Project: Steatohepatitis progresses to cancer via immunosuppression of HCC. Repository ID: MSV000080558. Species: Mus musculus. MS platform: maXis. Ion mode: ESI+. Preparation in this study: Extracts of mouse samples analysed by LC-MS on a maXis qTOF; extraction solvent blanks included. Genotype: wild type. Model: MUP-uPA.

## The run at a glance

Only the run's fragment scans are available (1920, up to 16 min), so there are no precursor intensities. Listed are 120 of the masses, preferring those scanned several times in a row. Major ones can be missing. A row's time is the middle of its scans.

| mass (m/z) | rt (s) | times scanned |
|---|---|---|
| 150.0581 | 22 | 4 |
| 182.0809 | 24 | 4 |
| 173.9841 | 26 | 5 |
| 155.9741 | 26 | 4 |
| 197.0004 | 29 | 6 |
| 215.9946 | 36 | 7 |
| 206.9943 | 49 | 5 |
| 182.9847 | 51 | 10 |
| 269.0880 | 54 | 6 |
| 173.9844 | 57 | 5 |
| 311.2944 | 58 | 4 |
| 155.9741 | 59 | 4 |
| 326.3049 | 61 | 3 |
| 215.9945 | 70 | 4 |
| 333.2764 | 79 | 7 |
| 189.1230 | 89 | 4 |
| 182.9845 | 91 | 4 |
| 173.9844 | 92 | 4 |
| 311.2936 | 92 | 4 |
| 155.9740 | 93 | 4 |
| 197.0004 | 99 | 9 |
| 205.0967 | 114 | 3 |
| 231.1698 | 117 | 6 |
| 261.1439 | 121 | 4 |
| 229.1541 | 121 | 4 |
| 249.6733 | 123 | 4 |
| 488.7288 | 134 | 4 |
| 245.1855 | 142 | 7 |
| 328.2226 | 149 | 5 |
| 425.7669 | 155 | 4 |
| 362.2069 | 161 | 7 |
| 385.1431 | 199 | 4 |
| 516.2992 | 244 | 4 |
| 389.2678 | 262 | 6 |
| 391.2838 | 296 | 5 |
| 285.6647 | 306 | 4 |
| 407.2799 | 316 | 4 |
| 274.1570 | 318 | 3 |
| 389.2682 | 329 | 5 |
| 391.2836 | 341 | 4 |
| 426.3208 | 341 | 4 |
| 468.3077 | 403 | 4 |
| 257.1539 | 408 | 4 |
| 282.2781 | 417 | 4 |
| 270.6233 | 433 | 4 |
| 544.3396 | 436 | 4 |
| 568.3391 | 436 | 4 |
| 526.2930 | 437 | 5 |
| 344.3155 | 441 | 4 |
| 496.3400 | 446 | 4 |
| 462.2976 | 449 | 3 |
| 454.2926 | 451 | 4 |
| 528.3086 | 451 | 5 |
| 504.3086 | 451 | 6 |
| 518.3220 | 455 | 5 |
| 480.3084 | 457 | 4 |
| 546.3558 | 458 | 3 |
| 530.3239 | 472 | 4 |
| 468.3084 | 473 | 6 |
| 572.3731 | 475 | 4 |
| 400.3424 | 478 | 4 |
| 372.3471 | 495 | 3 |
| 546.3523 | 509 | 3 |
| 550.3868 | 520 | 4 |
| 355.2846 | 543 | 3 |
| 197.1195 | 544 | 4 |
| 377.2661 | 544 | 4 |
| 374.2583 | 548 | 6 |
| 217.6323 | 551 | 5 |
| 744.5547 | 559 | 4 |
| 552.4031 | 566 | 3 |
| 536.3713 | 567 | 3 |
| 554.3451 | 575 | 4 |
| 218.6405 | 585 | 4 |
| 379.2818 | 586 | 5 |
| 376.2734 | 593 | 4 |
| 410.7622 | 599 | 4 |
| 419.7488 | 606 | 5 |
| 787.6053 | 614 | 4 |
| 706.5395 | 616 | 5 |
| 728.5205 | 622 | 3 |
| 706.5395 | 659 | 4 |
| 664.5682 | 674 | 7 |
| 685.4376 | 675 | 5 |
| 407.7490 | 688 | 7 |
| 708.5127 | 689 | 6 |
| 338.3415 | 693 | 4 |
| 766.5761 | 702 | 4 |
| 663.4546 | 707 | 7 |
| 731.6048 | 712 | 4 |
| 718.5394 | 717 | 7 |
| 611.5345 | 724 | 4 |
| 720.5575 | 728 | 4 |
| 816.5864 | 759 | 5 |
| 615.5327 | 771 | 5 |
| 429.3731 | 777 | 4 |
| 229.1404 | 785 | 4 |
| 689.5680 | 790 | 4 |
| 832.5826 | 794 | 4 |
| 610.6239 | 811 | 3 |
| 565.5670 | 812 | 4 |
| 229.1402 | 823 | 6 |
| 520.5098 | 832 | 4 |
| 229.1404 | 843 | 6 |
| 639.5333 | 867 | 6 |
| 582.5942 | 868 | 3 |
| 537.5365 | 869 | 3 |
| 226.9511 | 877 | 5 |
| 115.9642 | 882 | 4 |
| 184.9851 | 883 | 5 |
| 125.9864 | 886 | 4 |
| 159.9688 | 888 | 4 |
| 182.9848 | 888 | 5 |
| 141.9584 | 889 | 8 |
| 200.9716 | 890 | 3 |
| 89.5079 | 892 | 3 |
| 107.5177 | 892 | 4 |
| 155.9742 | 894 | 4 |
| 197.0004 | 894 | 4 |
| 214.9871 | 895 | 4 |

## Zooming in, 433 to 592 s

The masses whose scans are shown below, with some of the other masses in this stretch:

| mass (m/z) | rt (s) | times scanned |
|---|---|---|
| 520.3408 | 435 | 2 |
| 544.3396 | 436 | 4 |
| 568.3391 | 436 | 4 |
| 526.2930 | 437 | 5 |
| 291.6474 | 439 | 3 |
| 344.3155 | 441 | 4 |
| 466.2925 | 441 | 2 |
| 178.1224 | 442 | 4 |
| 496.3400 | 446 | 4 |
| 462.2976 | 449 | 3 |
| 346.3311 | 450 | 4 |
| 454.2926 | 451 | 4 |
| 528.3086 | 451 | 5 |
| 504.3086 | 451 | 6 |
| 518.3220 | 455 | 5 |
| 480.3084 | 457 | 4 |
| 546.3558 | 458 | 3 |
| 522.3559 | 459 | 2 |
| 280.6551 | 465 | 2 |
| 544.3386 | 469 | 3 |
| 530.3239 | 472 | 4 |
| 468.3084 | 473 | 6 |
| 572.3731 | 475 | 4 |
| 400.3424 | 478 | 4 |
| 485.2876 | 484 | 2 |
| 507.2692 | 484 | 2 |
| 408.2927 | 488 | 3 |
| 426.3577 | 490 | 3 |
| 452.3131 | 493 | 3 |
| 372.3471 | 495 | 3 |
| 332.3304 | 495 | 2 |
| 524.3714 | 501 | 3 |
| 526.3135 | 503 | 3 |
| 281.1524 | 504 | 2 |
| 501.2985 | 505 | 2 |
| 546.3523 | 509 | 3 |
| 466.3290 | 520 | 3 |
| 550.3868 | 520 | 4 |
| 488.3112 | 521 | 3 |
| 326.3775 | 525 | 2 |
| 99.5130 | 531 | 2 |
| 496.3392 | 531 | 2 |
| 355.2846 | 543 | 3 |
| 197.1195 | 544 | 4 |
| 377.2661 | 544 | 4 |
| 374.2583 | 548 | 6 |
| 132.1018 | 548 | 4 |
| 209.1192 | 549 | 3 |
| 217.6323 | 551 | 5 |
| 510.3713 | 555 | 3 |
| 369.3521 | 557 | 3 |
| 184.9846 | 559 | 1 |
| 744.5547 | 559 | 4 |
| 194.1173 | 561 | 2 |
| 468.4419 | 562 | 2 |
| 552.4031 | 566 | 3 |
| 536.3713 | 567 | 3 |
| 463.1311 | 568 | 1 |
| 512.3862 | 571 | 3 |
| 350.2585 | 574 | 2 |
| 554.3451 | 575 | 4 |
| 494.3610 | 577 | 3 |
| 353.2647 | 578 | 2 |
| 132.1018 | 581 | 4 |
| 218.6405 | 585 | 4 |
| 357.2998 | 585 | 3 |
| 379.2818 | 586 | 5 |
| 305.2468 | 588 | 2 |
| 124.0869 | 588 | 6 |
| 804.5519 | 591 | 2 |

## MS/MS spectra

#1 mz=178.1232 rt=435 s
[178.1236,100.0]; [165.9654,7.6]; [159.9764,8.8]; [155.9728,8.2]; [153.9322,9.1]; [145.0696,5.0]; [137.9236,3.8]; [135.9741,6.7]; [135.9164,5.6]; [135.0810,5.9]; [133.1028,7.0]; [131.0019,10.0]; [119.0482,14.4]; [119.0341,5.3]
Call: Tentative composition C11H16NO+. A better scan would help confirm this.

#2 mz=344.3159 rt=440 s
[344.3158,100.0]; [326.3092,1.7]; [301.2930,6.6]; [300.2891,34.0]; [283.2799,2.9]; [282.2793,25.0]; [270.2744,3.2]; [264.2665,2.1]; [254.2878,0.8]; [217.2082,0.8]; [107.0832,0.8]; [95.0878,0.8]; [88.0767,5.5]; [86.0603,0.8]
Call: The ion is C20H42NO3+. A better scan would help confirm this.
Peak assignments: 282.2793: C18H36NO+ loss of C2H6O2; 300.2891: C18H38NO2+ loss of C2H4O; 344.3158: C20H42NO3+ (precursor)

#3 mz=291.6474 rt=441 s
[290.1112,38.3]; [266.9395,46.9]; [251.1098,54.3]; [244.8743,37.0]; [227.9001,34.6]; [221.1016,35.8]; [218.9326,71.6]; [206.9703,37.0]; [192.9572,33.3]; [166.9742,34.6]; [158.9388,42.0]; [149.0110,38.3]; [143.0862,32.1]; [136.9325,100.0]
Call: Reads as inorganic or metal-containing ion.

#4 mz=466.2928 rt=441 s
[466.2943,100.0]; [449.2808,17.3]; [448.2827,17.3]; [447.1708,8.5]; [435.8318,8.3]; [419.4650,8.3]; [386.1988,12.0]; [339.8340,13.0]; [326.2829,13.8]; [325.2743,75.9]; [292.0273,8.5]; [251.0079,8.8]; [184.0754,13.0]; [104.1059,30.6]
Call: The ion is C22H45NO7P+.

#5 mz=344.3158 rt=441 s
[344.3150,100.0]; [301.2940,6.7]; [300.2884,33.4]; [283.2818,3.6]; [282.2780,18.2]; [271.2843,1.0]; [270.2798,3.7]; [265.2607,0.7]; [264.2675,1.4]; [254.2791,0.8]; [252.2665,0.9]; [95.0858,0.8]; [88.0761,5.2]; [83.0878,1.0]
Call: Likely formula C20H41NO3 ([M+H]+, ion C20H42NO3+).
Structure candidates for C20H41NO3 [M+H]+, most likely first: 4-(hydroxymethyl)-2-methyl-6-tetradecyl-1,3-oxazinan-5-ol, CCCCCCCCCCCCCCC1OC(C)NC(CO)C1O, p=10%; none of these, p=90%
Peak assignments: 88.0761: C4H10NO+; 264.2675: C18H34N+; 270.2798: C17H36NO+ loss of C3H6O2; 282.2780: C18H36NO+ loss of C2H6O2; 300.2884: C18H38NO2+ loss of C2H4O; 344.3150: C20H42NO3+ (precursor)

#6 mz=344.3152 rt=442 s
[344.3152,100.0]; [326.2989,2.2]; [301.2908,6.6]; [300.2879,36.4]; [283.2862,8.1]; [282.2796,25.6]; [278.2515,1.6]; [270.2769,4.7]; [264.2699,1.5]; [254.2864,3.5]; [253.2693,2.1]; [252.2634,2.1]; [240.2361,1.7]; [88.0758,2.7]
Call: The ion is C20H42NO3+. A better scan would help confirm this.
Peak assignments: 88.0758: C4H10NO+; 282.2796: C18H36NO+ loss of C2H6O2; 300.2879: C18H38NO2+ loss of C2H4O; 344.3152: C20H42NO3+ (precursor)

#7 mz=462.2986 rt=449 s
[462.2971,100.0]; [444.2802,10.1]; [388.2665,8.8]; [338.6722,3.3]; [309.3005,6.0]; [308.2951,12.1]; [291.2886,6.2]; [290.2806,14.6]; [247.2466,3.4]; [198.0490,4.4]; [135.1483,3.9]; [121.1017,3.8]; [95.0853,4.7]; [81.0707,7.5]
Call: The ion is C23H45NO6P+. A better scan would help confirm this.

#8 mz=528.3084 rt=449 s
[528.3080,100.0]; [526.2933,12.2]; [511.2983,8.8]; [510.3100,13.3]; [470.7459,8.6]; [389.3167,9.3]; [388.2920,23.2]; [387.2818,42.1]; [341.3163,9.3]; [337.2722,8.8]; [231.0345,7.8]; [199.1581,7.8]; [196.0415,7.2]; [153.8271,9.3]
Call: Tentative composition C27H47NO7P+.

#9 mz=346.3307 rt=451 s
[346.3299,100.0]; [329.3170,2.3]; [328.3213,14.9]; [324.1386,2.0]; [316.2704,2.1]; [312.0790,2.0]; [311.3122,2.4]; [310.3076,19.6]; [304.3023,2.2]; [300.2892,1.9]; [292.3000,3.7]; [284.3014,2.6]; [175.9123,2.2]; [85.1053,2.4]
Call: Tentative composition C20H44NO3+.

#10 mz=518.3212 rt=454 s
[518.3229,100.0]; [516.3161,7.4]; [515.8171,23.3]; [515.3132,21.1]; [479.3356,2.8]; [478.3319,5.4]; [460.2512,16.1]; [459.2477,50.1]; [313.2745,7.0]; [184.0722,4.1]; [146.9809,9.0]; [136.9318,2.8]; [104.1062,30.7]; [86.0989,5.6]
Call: Tentatively the lipid LPC 16:0 (C24H50NO7P, [M+Na]+).
Peak assignments: 104.1062: C5H14NO+; 146.9809: C2H5NaO4P+; 313.2745: C19H37O3+; 459.2477: C21H41NaO7P+ loss of C3H9N; 518.3229: C24H50NNaO7P+ (precursor)

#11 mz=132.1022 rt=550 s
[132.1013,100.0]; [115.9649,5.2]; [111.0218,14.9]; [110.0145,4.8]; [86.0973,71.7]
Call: Likely formula C6H13NO2 ([M+H]+, ion C6H14NO2+). Likely class: Carboxylic acids and derivatives. A better scan would help confirm this.
Structure candidates for C6H13NO2 [M+H]+, most likely first: Leucine, CC(C)CC(N)C(=O)O, p=15%; Isoleucine, CCC(C)C(N)C(=O)O, p=3%; none of these, p=82%
Peak assignments: 86.0973: C5H12N+ loss of CH2O2; 132.1013: C6H14NO2+ (precursor)

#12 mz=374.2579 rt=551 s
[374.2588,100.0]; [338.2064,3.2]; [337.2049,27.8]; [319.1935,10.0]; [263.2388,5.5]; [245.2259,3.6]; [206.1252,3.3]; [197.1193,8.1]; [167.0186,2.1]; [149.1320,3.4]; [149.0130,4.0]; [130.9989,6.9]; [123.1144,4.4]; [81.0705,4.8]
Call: Low-mass fragments fit 149.1320 C11H17+, 81.0705 C6H9+. Formula: undetermined. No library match.

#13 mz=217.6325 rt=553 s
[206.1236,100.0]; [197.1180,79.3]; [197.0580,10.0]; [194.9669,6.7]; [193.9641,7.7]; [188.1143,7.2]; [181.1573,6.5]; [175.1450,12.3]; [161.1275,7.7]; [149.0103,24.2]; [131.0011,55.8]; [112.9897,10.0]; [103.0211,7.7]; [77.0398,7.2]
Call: Formula: undetermined. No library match.

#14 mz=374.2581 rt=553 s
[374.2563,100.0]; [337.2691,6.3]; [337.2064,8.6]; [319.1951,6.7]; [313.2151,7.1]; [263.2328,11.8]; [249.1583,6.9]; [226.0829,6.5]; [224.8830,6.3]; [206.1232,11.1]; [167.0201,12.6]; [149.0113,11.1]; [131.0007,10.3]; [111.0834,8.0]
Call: Formula: undetermined. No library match.

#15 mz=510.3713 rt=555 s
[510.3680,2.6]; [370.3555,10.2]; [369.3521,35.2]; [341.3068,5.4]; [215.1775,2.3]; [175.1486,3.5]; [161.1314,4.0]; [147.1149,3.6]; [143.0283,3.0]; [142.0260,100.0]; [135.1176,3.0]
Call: Likely CC(C)CCCC(C)C1CCC2C3CC=C4CC(OP(=O)(O)OCCN)CCC4(C)C3CCC12C or a close isomer (C29H52NO4P, [M+H]+). Likely class: Steroids and steroid derivatives.
Structure candidates for C29H52NO4P [M+H]+, most likely first: CC(C)CCCC(C)C1CCC2C3CC=C4CC(OP(=O)(O)OCCN)CCC4(C)C3CCC12C, p=36%; none of these, p=64%
Peak assignments: 142.0260: C2H9NO4P+; 369.3521: C27H45+ loss of C2H8NO4P; 510.3680: C29H53NO4P+ (precursor)

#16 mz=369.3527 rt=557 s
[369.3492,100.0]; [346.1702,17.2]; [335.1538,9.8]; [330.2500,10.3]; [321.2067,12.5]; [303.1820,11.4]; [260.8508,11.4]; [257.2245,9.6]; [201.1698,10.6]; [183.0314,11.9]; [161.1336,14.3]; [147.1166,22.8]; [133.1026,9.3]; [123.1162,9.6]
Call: Low-mass fragments fit 147.1166 C11H15+, 123.1162 C9H15+. Formula: undetermined. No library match.

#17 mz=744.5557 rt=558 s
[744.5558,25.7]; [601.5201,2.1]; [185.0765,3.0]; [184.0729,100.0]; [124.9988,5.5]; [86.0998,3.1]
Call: The ion is C41H79NO8P+. Likely class: Glycerophospholipids. A better scan would help confirm this.
Peak assignments: 124.9988: C2H6O4P+; 184.0729: C5H15NO4P+; 744.5558: C41H79NO8P+ (precursor)

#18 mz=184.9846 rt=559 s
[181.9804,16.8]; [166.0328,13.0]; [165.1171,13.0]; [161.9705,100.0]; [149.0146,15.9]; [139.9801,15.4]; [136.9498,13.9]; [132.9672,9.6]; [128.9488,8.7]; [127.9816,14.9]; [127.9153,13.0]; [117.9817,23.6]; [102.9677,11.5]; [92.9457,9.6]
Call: Reads as inorganic or metal-containing ion.

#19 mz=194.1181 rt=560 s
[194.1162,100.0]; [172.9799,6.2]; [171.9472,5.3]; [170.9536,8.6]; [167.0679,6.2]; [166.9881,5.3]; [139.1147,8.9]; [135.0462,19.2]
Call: The ion is C11H16NO2+. A better scan would help confirm this.

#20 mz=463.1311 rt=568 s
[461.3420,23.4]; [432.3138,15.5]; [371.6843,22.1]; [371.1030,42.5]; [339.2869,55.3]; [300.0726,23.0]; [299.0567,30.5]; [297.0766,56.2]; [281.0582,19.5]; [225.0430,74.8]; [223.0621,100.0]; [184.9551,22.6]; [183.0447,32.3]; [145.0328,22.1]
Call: Tentative composition C23H22F3N2O3S+. A better scan would help confirm this.
Peak assignments: 223.0621: C14H9NO2+•; 281.0582: C18H8F3+ loss of C5H14N2O3S

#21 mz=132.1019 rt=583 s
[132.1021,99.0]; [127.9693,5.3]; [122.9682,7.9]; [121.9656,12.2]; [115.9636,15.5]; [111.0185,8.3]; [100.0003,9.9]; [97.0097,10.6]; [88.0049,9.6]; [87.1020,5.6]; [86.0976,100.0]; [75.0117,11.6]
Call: The ion is C6H14NO2+. A better scan would help confirm this.

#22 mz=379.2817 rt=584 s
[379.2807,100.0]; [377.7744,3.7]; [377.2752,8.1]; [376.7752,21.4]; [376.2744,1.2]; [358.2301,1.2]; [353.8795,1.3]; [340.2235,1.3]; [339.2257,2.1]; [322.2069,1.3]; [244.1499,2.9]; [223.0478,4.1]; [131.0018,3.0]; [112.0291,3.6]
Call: Tentative composition C21H40NaO4+.

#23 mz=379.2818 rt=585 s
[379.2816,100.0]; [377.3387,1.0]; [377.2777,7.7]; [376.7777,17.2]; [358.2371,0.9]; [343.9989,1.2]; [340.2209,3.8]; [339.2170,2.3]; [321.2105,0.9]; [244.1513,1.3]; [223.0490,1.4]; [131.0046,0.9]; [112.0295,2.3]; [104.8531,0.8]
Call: Tentative composition C21H40NaO4+.

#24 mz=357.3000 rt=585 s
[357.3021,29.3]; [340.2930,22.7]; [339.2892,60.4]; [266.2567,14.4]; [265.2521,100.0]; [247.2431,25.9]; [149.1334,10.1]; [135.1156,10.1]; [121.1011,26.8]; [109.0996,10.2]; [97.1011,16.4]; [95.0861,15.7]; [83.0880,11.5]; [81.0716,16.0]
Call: The ion is C21H41O4+. A better scan would help confirm this.
Peak assignments: 95.0861: C7H11+; 97.1011: C7H13+; 121.1011: C9H13+; 149.1334: C11H17+; 247.2431: C18H31+; 265.2521: C18H33O+ loss of C3H8O3; 339.2892: C21H39O3+ loss of H2O; 357.3021: C21H41O4+ (precursor)

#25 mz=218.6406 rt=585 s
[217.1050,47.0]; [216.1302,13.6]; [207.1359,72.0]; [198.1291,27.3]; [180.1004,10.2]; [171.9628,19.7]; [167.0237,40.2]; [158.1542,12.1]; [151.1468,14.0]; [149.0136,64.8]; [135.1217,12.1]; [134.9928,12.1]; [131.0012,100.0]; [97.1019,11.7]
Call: Formula: undetermined. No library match.

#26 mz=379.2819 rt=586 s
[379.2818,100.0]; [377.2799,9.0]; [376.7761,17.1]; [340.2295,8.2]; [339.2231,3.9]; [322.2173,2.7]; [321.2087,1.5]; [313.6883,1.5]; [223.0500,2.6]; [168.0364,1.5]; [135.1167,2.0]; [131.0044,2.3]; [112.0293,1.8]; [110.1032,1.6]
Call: Tentative composition C21H40NaO4+. Another ion of the same compound would help confirm this.

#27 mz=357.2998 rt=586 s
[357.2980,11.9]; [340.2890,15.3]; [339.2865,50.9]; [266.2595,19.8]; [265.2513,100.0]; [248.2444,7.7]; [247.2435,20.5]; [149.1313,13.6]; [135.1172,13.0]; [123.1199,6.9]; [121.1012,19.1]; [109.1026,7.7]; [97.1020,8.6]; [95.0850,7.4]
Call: The ion is C21H41O4+. A better scan would help confirm this.
Peak assignments: 95.0850: C7H11+; 97.1020: C7H13+; 121.1012: C9H13+; 135.1172: C10H15+; 265.2513: C18H33O+ loss of C3H8O3; 357.2980: C21H41O4+ (precursor)

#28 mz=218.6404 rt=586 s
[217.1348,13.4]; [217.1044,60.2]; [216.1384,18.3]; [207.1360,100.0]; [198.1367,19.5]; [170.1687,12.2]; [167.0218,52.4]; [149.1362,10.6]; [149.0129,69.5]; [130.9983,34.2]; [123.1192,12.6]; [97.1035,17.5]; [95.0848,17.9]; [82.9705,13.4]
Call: Formula: undetermined. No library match.

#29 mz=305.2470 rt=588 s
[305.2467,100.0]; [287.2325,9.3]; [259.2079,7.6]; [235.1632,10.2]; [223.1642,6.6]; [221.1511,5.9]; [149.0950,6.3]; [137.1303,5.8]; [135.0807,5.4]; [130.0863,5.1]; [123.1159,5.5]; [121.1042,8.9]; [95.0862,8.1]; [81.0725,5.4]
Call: The ion is C20H33O2+.

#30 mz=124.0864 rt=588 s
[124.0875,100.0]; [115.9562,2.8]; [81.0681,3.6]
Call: Tentative composition C6H10N3+. A better scan would help confirm this.

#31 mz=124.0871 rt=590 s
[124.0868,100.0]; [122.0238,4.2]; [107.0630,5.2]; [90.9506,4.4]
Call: Tentative composition C6H10N3+.

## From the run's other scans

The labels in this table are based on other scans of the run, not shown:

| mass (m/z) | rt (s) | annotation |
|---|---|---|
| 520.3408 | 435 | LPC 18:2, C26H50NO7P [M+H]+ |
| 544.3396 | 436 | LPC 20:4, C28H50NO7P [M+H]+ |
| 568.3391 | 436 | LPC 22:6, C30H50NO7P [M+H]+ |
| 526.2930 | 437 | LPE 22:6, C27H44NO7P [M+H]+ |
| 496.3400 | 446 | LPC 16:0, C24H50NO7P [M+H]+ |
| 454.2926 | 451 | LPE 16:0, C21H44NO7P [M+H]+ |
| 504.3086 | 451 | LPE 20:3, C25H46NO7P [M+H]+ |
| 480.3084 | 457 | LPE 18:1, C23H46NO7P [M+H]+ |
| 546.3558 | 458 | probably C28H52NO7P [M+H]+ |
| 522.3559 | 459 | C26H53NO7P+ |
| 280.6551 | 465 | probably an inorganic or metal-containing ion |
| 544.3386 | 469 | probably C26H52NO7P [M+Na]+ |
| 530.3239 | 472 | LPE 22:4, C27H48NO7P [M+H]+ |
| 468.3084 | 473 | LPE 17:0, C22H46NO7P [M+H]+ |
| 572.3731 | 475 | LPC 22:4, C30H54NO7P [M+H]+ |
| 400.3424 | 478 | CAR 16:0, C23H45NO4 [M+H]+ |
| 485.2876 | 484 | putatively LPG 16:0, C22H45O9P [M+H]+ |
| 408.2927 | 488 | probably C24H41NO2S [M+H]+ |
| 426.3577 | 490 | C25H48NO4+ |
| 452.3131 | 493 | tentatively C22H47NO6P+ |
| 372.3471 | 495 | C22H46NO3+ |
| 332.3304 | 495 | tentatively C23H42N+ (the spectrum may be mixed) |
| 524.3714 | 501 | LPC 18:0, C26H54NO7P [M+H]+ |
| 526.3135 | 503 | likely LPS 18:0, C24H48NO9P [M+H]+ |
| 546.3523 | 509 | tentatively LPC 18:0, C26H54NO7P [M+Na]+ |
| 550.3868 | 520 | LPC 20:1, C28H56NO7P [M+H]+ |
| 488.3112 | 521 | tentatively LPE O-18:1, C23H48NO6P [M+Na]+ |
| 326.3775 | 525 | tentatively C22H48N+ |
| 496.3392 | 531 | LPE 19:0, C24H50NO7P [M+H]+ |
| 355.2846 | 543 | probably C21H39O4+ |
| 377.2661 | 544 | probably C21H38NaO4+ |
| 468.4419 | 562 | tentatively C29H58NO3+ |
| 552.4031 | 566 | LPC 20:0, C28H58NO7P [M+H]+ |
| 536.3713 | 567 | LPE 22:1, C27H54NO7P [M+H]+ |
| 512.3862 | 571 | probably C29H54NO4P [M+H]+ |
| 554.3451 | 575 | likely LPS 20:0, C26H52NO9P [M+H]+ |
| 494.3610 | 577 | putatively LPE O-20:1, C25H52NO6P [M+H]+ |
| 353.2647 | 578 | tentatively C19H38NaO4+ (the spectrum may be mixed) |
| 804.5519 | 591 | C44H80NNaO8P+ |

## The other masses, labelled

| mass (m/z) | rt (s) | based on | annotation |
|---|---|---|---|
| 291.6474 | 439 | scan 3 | probably an inorganic or metal-containing ion |
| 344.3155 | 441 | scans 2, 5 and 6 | probably C20H41NO3 [M+H]+ |
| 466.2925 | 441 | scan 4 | probably C22H45NO7P+ |
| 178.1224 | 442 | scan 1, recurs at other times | tentatively C11H16NO+ (perhaps background, or a peak's tail) |
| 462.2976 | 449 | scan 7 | probably C23H45NO6P+ |
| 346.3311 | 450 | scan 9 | tentatively C20H44NO3+ |
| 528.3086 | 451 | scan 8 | tentatively C27H47NO7P+ |
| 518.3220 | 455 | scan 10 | tentatively LPC 16:0, C24H50NO7P [M+Na]+ |
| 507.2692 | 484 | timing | probably [M+Na]+ of the molecule that gives 485.2876 (putatively LPG 16:0) |
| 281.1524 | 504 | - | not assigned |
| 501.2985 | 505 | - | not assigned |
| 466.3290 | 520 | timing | probably [M+H]+ of the molecule that gives 488.3112 (tentatively LPE O-18:1) |
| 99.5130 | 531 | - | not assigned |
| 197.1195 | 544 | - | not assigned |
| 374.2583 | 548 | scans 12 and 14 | not assigned |
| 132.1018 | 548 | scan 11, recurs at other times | probably C6H13NO2 [M+H]+ (perhaps background, or a peak's tail) |
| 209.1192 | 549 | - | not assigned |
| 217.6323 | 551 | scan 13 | not assigned |
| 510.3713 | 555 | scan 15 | likely CC(C)CCCC(C)C1CCC2C3CC=C4CC(OP(=O)(O)OCCN)CCC4(C)C3CCC12C or an isomer, C29H52NO4P [M+H]+ |
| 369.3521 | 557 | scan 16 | not assigned |
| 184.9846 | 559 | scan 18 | probably an inorganic or metal-containing ion |
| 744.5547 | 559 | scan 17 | probably C41H79NO8P+ |
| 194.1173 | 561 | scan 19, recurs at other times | probably C11H16NO2+ (perhaps background, or a peak's tail) |
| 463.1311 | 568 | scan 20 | tentatively C23H22F3N2O3S+ |
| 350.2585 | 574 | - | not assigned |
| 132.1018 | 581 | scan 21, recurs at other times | probably C6H14NO2+ (perhaps background, or a peak's tail) |
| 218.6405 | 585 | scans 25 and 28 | not assigned |
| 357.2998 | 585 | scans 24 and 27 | probably C21H41O4+ |
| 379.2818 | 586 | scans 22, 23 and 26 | tentatively C21H40NaO4+ |
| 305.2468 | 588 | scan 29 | probably C20H33O2+ |
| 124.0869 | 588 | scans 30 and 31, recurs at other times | tentatively C6H10N3+ (perhaps background, or a peak's tail) |

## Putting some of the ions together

- At 484 s, 2 masses probably come from one molecule, putatively LPG 16:0 (C22H45O9P): 485.2876 [M+H]+ and 507.2692 [M+Na]+.
- At 521 s, 2 masses probably come from one molecule, tentatively LPE O-18:1 (C23H48NO6P): 488.3112 [M+Na]+ and 466.3290 [M+H]+.